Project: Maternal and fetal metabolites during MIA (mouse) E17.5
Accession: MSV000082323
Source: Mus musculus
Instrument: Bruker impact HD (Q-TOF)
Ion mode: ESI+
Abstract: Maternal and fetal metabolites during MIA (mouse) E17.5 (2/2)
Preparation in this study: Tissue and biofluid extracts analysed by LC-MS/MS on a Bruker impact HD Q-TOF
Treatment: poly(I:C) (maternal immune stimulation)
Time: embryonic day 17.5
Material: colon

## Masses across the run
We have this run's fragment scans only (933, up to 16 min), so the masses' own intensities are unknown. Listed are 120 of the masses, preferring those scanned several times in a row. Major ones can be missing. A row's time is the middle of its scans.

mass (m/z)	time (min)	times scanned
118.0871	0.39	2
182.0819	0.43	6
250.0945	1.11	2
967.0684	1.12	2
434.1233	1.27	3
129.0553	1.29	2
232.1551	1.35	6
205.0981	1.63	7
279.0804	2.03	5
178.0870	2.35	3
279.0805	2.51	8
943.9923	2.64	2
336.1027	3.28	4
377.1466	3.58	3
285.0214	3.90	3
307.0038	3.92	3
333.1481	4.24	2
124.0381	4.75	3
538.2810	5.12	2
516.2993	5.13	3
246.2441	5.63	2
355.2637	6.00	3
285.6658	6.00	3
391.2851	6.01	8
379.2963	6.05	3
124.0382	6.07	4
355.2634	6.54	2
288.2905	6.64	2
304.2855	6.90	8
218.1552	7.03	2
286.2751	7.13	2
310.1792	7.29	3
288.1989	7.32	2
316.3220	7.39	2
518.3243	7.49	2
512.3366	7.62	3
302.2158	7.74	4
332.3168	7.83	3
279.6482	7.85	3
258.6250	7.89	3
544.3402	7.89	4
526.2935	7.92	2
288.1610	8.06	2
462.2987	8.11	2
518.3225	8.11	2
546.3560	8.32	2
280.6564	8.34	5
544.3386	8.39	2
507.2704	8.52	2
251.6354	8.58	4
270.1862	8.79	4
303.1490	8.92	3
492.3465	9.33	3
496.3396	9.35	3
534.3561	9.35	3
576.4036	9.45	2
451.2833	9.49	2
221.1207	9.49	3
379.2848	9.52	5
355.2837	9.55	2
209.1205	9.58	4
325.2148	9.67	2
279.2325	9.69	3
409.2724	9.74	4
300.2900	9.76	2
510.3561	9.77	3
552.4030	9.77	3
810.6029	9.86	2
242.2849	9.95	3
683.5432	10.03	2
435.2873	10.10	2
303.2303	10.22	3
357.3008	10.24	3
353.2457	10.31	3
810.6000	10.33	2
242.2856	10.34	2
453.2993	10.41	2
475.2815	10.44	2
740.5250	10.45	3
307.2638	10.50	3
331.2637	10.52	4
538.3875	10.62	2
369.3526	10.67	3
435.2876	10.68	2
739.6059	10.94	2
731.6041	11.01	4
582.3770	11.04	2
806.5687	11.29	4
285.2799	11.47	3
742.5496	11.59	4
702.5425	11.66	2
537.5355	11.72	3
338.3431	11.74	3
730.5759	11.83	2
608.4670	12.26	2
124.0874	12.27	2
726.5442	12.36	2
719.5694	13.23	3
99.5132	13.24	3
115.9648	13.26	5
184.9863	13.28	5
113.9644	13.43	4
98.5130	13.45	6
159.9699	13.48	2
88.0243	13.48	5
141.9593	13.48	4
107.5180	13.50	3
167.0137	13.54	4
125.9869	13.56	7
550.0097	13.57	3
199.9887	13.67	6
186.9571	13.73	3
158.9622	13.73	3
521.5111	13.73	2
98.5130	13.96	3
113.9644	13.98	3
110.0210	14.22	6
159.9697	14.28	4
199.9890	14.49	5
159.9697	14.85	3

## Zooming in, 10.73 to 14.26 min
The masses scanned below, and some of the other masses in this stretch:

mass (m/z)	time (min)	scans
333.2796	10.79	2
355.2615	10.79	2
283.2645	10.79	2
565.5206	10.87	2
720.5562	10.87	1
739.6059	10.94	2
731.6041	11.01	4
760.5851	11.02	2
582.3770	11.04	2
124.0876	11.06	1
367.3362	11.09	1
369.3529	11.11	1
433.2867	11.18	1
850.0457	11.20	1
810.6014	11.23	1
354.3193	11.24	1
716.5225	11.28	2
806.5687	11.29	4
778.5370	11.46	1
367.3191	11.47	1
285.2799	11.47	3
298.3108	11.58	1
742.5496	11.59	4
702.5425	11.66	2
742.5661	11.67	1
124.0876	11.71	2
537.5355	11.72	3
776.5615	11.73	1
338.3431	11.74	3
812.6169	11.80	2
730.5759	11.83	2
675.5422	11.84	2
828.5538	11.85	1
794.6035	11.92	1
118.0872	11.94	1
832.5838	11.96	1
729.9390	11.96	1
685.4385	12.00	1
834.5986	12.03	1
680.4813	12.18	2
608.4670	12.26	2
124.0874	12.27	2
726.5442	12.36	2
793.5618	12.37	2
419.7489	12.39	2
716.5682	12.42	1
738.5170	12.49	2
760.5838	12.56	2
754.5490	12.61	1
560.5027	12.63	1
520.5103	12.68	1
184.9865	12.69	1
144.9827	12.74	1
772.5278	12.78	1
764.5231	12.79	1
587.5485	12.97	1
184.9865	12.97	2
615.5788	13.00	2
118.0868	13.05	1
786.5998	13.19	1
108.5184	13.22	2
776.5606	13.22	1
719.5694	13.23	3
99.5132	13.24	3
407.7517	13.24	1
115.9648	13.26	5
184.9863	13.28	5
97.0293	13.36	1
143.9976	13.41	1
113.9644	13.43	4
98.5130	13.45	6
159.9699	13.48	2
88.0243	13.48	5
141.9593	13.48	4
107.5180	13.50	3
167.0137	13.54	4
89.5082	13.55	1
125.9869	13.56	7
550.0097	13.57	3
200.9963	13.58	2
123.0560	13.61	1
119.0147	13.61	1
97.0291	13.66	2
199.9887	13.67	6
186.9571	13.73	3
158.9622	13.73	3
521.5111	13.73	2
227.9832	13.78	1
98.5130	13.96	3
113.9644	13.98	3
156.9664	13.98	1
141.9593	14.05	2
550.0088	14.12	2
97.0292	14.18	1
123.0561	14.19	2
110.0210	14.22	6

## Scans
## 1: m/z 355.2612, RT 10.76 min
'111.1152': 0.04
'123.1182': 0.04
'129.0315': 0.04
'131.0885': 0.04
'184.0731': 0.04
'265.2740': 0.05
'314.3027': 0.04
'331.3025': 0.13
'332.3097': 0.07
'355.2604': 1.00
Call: Ion formula C22H36NaO2+; adduct and structure open. Another ion of the same compound would help confirm this.

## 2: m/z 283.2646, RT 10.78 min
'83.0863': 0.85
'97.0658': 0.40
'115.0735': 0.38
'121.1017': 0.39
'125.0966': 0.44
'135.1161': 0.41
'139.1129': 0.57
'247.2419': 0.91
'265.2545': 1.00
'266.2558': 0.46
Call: Ion formula C18H35O2+; adduct and structure open.

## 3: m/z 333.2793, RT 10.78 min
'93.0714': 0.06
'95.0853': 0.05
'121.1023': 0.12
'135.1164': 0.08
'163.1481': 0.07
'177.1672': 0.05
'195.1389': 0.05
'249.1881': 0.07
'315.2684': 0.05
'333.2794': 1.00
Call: Ion formula C22H37O2+; adduct and structure open.

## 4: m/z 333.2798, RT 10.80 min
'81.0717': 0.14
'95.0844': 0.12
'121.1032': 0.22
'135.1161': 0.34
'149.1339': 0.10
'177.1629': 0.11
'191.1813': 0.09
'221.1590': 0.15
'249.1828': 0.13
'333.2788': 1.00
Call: Ion formula C22H37O2+; adduct and structure open.

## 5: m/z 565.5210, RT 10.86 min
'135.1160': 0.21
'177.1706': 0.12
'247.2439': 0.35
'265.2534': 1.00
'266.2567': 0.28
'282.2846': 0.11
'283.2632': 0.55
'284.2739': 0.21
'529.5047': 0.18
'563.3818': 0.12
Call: Ion formula C36H69O4+; adduct and structure open. This scan alone may not settle the call.
Peak assignments:
  283.2632: C18H35O2+
  265.2534: C18H33O+
  247.2439: C18H31+

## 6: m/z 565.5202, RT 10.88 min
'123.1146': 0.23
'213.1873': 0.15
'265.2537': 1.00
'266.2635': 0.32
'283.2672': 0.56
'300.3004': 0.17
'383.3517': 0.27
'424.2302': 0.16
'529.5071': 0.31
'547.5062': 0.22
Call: No confident match or formula.

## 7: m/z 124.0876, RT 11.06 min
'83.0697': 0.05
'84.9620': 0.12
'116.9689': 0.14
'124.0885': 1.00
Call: Best ion formula, uncertain: C6H10N3+. This scan alone may not settle the call.

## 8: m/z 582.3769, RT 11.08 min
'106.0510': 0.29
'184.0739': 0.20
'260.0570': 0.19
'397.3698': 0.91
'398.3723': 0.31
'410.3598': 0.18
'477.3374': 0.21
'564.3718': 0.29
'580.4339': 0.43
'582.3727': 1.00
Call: Small ions: 106.0510 C3H8NO3+.

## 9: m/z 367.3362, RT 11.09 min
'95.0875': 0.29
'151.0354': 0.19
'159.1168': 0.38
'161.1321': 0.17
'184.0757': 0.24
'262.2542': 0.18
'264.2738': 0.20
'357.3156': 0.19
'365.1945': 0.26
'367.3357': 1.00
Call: Small ions: 159.1168 C12H15+.

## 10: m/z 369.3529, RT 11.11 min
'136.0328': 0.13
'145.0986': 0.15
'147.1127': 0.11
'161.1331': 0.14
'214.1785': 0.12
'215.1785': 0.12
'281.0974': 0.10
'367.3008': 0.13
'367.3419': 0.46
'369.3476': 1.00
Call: Small ions: 161.1331 C12H17+.

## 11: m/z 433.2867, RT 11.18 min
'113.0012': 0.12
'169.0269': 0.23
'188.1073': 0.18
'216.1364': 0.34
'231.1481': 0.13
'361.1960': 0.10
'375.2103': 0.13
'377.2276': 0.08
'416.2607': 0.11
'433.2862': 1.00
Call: Best ion formula, uncertain: C28H37N2O2+.

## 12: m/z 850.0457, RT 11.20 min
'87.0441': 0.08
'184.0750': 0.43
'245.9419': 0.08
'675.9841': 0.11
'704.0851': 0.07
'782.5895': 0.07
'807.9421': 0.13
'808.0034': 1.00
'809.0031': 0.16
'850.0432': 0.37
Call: Precursor loses C3H6 to 808.0034. Small ions: 87.0441 C4H7O2+.

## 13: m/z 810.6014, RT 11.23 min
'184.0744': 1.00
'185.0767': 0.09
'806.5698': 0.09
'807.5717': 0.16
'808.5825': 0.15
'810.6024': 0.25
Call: C46H85NO8P+; most likely C46H84NO8P as [M+H]+. No structure assigned. This scan alone may not settle the call.
Peak assignments:
  810.6024: precursor
  184.0744: C5H15NO4P+

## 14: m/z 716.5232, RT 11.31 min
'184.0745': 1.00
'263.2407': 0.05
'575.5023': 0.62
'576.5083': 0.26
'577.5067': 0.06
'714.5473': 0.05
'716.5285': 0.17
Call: Ion formula C39H75NO8P+; adduct and structure open. Class: Glycerophospholipids. This scan alone may not settle the call.
Peak assignments:
  716.5285: precursor
  184.0745: C5H15NO4P+

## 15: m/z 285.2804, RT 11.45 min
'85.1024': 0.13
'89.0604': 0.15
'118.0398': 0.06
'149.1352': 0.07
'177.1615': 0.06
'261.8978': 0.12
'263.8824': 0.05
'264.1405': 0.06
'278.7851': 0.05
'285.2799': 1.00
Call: Best ion formula, uncertain: C18H37O2+. This scan alone may not settle the call.

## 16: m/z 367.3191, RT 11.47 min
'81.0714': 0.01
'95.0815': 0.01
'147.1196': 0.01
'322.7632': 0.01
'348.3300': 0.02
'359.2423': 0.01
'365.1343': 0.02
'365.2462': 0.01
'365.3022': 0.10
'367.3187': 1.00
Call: Best ion formula, uncertain: C21H44NaO3+. This scan alone may not settle the call.

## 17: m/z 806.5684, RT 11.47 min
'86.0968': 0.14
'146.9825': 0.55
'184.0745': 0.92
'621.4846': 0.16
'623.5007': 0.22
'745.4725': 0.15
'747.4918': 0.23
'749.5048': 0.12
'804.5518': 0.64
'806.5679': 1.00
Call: Small ions: 86.0968 C5H12N+. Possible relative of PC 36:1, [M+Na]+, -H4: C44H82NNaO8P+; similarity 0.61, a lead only.

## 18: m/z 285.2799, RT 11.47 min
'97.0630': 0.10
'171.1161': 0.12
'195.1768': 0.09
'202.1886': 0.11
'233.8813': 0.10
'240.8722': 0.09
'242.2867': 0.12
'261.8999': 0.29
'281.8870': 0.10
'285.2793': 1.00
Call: Best ion formula, uncertain: C18H37O2+. This scan alone may not settle the call.

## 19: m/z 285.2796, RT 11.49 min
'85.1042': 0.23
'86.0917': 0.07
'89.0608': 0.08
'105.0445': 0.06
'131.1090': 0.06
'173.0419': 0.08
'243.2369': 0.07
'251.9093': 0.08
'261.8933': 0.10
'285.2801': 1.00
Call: Best ion formula, uncertain: C18H37O2+.

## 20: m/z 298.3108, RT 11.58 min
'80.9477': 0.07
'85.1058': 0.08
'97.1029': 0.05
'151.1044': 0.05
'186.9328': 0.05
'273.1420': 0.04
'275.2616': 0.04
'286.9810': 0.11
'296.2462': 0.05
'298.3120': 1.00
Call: Best ion formula, uncertain: C19H40NO+.

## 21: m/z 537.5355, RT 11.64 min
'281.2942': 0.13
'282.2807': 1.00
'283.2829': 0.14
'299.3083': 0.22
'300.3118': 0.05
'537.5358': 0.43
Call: C34H69N2O2+; most likely C34H68N2O2 as [M+H]+. No structure assigned. This scan alone may not settle the call.
Structure candidates for C34H68N2O2 [M+H]+, most likely first:
  N-[2-(hexadecanoylamino)ethyl]hexadecanamide, CCCCCCCCCCCCCCCC(=O)NCCNC(=O)CCCCCCCCCCCCCCC (27%)
  2-hexyl-N-[2-(2-hexyldecanoylamino)ethyl]decanamide, CCCCCCCCC(CCCCCC)C(=O)NCCNC(=O)C(CCCCCC)CCCCCCCC (3%)
  not listed (70%)
Peak assignments:
  537.5358: precursor
  299.3083: C18H39N2O+
  282.2807: C18H36NO+

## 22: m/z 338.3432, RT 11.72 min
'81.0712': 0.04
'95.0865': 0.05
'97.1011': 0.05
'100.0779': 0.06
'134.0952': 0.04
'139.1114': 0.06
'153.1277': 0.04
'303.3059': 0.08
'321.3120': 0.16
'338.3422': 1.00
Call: Best ion formula, uncertain: C22H44NO+.

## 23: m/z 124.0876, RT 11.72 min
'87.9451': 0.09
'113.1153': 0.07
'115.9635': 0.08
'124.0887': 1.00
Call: Best ion formula, uncertain: C6H10N3+. This scan alone may not settle the call.

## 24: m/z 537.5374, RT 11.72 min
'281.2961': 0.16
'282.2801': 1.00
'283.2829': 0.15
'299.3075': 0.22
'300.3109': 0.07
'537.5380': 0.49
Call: [M+H]+ of C34H68N2O2; a weak lead is N-[2-(hexadecanoylamino)ethyl]hexadecanamide, CCCCCCCCCCCCCCCC(=O)NCCNC(=O)CCCCCCCCCCCCCCC or something close to it.
Structure candidates for C34H68N2O2 [M+H]+, most likely first:
  N-[2-(hexadecanoylamino)ethyl]hexadecanamide, CCCCCCCCCCCCCCCC(=O)NCCNC(=O)CCCCCCCCCCCCCCC (40%)
  not listed (60%)
Peak assignments:
  537.5380: precursor
  299.3075: C18H39N2O+
  282.2801: C18H36NO+
  281.2961: C18H37N2+

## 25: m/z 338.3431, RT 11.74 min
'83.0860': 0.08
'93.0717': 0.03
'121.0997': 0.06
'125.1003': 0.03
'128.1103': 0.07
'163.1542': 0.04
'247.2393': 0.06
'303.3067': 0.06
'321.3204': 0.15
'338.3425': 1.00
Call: Ion formula C22H44NO+; adduct and structure open.

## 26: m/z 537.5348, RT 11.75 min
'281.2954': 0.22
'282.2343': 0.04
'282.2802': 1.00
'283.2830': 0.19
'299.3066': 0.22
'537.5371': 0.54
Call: [M+H]+ of C34H68N2O2; a weak lead is N-[2-(hexadecanoylamino)ethyl]hexadecanamide, CCCCCCCCCCCCCCCC(=O)NCCNC(=O)CCCCCCCCCCCCCCC or something close to it. Class: Fatty Acyls.
Structure candidates for C34H68N2O2 [M+H]+, most likely first:
  N-[2-(hexadecanoylamino)ethyl]hexadecanamide, CCCCCCCCCCCCCCCC(=O)NCCNC(=O)CCCCCCCCCCCCCCC (40%)
  not listed (60%)
Peak assignments:
  537.5371: precursor
  299.3066: C18H39N2O+
  282.2802: C18H36NO+
  281.2954: C18H37N2+

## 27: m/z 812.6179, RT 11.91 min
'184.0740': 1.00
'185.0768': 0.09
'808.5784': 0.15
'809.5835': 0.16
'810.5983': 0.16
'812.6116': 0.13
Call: Best ion formula, uncertain: C46H87NO8P+. Another ion of the same compound would help confirm this.
Peak assignments:
  812.6116: precursor
  184.0740: C5H15NO4P+

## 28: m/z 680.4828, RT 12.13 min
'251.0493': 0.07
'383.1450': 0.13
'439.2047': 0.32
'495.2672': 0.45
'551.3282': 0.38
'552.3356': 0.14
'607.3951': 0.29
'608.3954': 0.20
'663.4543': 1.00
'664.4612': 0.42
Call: Likely Tris(2,4-di-tert-butylphenyl)phosphate, CC(C)(C)c1ccc(OP(=O)(Oc2ccc(C(C)(C)C)cc2C(C)(C)C)Oc2ccc(C(C)(C)C)cc2C(C)(C)C)c(C(C)(C)C)c1 (C42H63O4P, [M+NH4]+).
Structure candidates for C42H63O4P [M+NH4]+, most likely first:
  Tris(2,4-di-tert-butylphenyl)phosphate, CC(C)(C)c1ccc(OP(=O)(Oc2ccc(C(C)(C)C)cc2C(C)(C)C)Oc2ccc(C(C)(C)C)cc2C(C)(C)C)c(C(C)(C)C)c1 (82%)
  not listed (18%)
Peak assignments:
  663.4543: C42H64O4P+
  607.3951: C38H56O4P+
  495.2672: C30H40O4P+
  439.2047: C26H32O4P+

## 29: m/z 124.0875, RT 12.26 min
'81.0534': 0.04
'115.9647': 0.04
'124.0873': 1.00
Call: Ion formula C6H10N3+; adduct and structure open. This scan alone may not settle the call.

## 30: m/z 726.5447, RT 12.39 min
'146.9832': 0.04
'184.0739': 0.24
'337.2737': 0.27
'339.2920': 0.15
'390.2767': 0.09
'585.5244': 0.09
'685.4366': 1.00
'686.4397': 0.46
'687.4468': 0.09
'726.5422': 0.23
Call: Best ion formula, uncertain: C41H77NO7P+. Another ion of the same compound would help confirm this. Much of the strong signal is not assigned to this ion.

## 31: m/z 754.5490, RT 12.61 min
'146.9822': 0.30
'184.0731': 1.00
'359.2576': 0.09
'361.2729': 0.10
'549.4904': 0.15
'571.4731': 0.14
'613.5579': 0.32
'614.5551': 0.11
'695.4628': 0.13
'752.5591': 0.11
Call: Tentatively the lipid SM 36:6;O3 (C41H73N2O7P, [M+NH4]+).
Peak assignments:
  549.4904: C35H65O4+

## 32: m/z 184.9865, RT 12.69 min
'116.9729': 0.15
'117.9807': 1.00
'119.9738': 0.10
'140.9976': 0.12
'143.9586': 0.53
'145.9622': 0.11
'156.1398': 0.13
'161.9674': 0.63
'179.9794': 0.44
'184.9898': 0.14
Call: Likely inorganic or metal-containing ion.

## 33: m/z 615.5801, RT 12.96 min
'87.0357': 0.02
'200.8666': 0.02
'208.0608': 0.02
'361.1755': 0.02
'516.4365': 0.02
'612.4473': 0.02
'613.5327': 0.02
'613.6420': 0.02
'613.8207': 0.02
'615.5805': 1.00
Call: Best ion formula, uncertain: C38H76N2NaO2+. Another ion of the same compound would help confirm this.

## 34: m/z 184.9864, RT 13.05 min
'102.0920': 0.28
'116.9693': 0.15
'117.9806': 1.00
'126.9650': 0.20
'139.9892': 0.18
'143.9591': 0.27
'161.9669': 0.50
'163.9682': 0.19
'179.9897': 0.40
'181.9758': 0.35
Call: Likely inorganic or metal-containing ion.

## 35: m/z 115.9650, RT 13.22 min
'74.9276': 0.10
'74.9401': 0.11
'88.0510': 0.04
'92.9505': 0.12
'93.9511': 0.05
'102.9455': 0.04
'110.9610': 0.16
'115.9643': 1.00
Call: Likely inorganic or metal-containing ion.

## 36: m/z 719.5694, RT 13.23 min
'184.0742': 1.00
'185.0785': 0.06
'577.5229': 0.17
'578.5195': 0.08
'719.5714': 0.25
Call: C39H80N2O7P+; most likely C39H79N2O7P as [M+H]+. No structure assigned.
Peak assignments:
  719.5714: precursor
  578.5195: C36H68NO4+
  184.0742: C5H15NO4P+

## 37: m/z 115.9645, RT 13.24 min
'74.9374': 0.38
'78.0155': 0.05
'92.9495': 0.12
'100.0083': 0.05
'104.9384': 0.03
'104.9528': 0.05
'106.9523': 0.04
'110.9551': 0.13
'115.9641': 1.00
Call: Likely inorganic or metal-containing ion.

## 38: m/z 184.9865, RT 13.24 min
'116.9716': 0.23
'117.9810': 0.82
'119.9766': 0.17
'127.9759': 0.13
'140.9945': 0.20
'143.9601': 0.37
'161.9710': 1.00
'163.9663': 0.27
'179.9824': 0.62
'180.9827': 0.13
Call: Likely inorganic or metal-containing ion.

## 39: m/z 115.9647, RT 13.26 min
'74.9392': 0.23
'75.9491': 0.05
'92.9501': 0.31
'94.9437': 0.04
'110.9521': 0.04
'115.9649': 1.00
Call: Likely inorganic or metal-containing ion.

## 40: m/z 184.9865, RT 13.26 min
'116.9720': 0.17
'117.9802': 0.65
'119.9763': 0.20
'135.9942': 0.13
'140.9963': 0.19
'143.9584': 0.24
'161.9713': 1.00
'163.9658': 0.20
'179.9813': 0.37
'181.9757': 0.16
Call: Likely inorganic or metal-containing ion.

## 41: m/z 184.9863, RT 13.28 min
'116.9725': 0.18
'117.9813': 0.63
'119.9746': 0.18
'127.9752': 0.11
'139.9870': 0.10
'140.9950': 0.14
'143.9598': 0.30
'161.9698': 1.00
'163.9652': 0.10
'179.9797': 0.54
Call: Likely inorganic or metal-containing ion.

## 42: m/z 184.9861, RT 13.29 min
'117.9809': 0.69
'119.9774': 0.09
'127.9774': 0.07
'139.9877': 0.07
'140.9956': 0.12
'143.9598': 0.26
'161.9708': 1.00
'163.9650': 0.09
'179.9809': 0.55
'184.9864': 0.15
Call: Likely inorganic or metal-containing ion.

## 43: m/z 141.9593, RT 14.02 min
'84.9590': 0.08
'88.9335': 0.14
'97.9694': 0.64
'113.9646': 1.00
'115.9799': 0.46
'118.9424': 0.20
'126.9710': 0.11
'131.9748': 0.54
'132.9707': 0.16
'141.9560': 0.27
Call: Likely inorganic or metal-containing ion.

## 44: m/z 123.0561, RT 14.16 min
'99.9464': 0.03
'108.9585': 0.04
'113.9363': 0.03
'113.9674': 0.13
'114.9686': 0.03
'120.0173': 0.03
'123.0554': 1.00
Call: Best ion formula, uncertain: C6H7N2O+. This scan alone may not settle the call.

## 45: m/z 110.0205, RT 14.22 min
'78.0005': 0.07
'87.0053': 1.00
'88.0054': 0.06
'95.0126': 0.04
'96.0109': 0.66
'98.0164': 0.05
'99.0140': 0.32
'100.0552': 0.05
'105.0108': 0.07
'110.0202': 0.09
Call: Likely inorganic or metal-containing ion. This scan alone may not settle the call.

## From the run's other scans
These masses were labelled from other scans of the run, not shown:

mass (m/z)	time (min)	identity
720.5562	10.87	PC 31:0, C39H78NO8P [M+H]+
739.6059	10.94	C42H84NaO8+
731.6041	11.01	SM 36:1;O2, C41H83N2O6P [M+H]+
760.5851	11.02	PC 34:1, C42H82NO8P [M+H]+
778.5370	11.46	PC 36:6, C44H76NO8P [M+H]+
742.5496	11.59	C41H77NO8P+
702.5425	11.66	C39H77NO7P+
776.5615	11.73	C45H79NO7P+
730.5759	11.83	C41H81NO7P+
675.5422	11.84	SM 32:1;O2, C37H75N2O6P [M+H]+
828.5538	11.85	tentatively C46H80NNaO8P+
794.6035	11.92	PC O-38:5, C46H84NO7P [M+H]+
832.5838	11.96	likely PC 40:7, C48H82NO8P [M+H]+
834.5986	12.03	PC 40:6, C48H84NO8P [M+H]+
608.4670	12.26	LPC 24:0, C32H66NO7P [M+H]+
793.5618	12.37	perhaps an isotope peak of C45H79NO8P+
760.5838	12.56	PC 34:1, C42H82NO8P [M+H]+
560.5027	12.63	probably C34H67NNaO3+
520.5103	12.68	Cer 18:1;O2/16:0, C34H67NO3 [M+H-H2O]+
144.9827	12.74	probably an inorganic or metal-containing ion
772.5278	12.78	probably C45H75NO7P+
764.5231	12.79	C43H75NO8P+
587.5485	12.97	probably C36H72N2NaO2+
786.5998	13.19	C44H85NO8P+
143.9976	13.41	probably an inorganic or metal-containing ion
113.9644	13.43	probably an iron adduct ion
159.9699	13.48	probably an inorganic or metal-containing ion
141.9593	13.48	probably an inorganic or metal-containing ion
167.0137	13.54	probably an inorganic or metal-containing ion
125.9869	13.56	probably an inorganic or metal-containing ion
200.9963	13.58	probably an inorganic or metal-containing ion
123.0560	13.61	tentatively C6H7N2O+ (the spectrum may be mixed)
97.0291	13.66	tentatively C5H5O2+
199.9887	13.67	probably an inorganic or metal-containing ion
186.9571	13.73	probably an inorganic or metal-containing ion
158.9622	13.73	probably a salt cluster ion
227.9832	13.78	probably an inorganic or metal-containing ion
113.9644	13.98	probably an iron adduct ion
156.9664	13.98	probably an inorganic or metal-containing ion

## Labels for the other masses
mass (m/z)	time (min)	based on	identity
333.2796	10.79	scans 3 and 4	probably C22H37O2+
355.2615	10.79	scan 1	probably C22H36NaO2+
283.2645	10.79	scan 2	probably C18H35O2+
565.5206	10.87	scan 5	probably C36H69O4+
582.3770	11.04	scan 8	no label
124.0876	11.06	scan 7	tentatively C6H10N3+
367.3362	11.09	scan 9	no label
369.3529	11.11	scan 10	no label
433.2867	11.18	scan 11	tentatively C28H37N2O2+
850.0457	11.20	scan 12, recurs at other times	no label (perhaps background, or a peak's tail)
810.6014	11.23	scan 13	probably C46H84NO8P [M+H]+
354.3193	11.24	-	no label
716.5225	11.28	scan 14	probably C39H75NO8P+
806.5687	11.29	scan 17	no label
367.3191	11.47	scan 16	tentatively C21H44NaO3+
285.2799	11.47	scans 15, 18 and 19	tentatively C18H37O2+
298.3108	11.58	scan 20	tentatively C19H40NO+
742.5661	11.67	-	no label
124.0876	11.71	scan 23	tentatively C6H10N3+
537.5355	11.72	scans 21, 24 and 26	tentatively N-[2-(hexadecanoylamino)ethyl]hexadecanamide or an isomer, C34H68N2O2 [M+H]+, usually a lab contaminant
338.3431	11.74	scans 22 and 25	tentatively C22H44NO+
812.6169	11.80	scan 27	tentatively C46H87NO8P+
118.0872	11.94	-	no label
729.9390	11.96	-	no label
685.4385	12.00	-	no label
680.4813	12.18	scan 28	likely Tris(2,4-di-tert-butylphenyl)phosphate, C42H63O4P [M+NH4]+, usually a lab contaminant
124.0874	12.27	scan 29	probably C6H10N3+
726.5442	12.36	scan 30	tentatively C41H77NO7P+ (the spectrum may be mixed)
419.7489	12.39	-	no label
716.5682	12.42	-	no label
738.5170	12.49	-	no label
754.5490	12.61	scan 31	tentatively SM 36:6;O3, C41H73N2O7P [M+NH4]+
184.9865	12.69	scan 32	probably an inorganic or metal-containing ion
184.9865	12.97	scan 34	probably an inorganic or metal-containing ion
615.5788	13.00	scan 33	tentatively C38H76N2NaO2+
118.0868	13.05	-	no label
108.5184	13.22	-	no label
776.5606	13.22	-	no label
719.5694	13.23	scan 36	probably C39H79N2O7P [M+H]+
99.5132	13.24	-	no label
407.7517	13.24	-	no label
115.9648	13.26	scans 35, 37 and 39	probably an inorganic or metal-containing ion
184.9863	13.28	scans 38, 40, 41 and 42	probably an inorganic or metal-containing ion
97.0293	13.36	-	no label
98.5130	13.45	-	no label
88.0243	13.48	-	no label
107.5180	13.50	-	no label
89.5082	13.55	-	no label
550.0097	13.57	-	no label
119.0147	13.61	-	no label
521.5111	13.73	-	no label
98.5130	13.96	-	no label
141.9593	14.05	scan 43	probably an inorganic or metal-containing ion
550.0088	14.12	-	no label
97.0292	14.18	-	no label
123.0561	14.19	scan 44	tentatively C6H7N2O+
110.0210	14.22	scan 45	probably an inorganic or metal-containing ion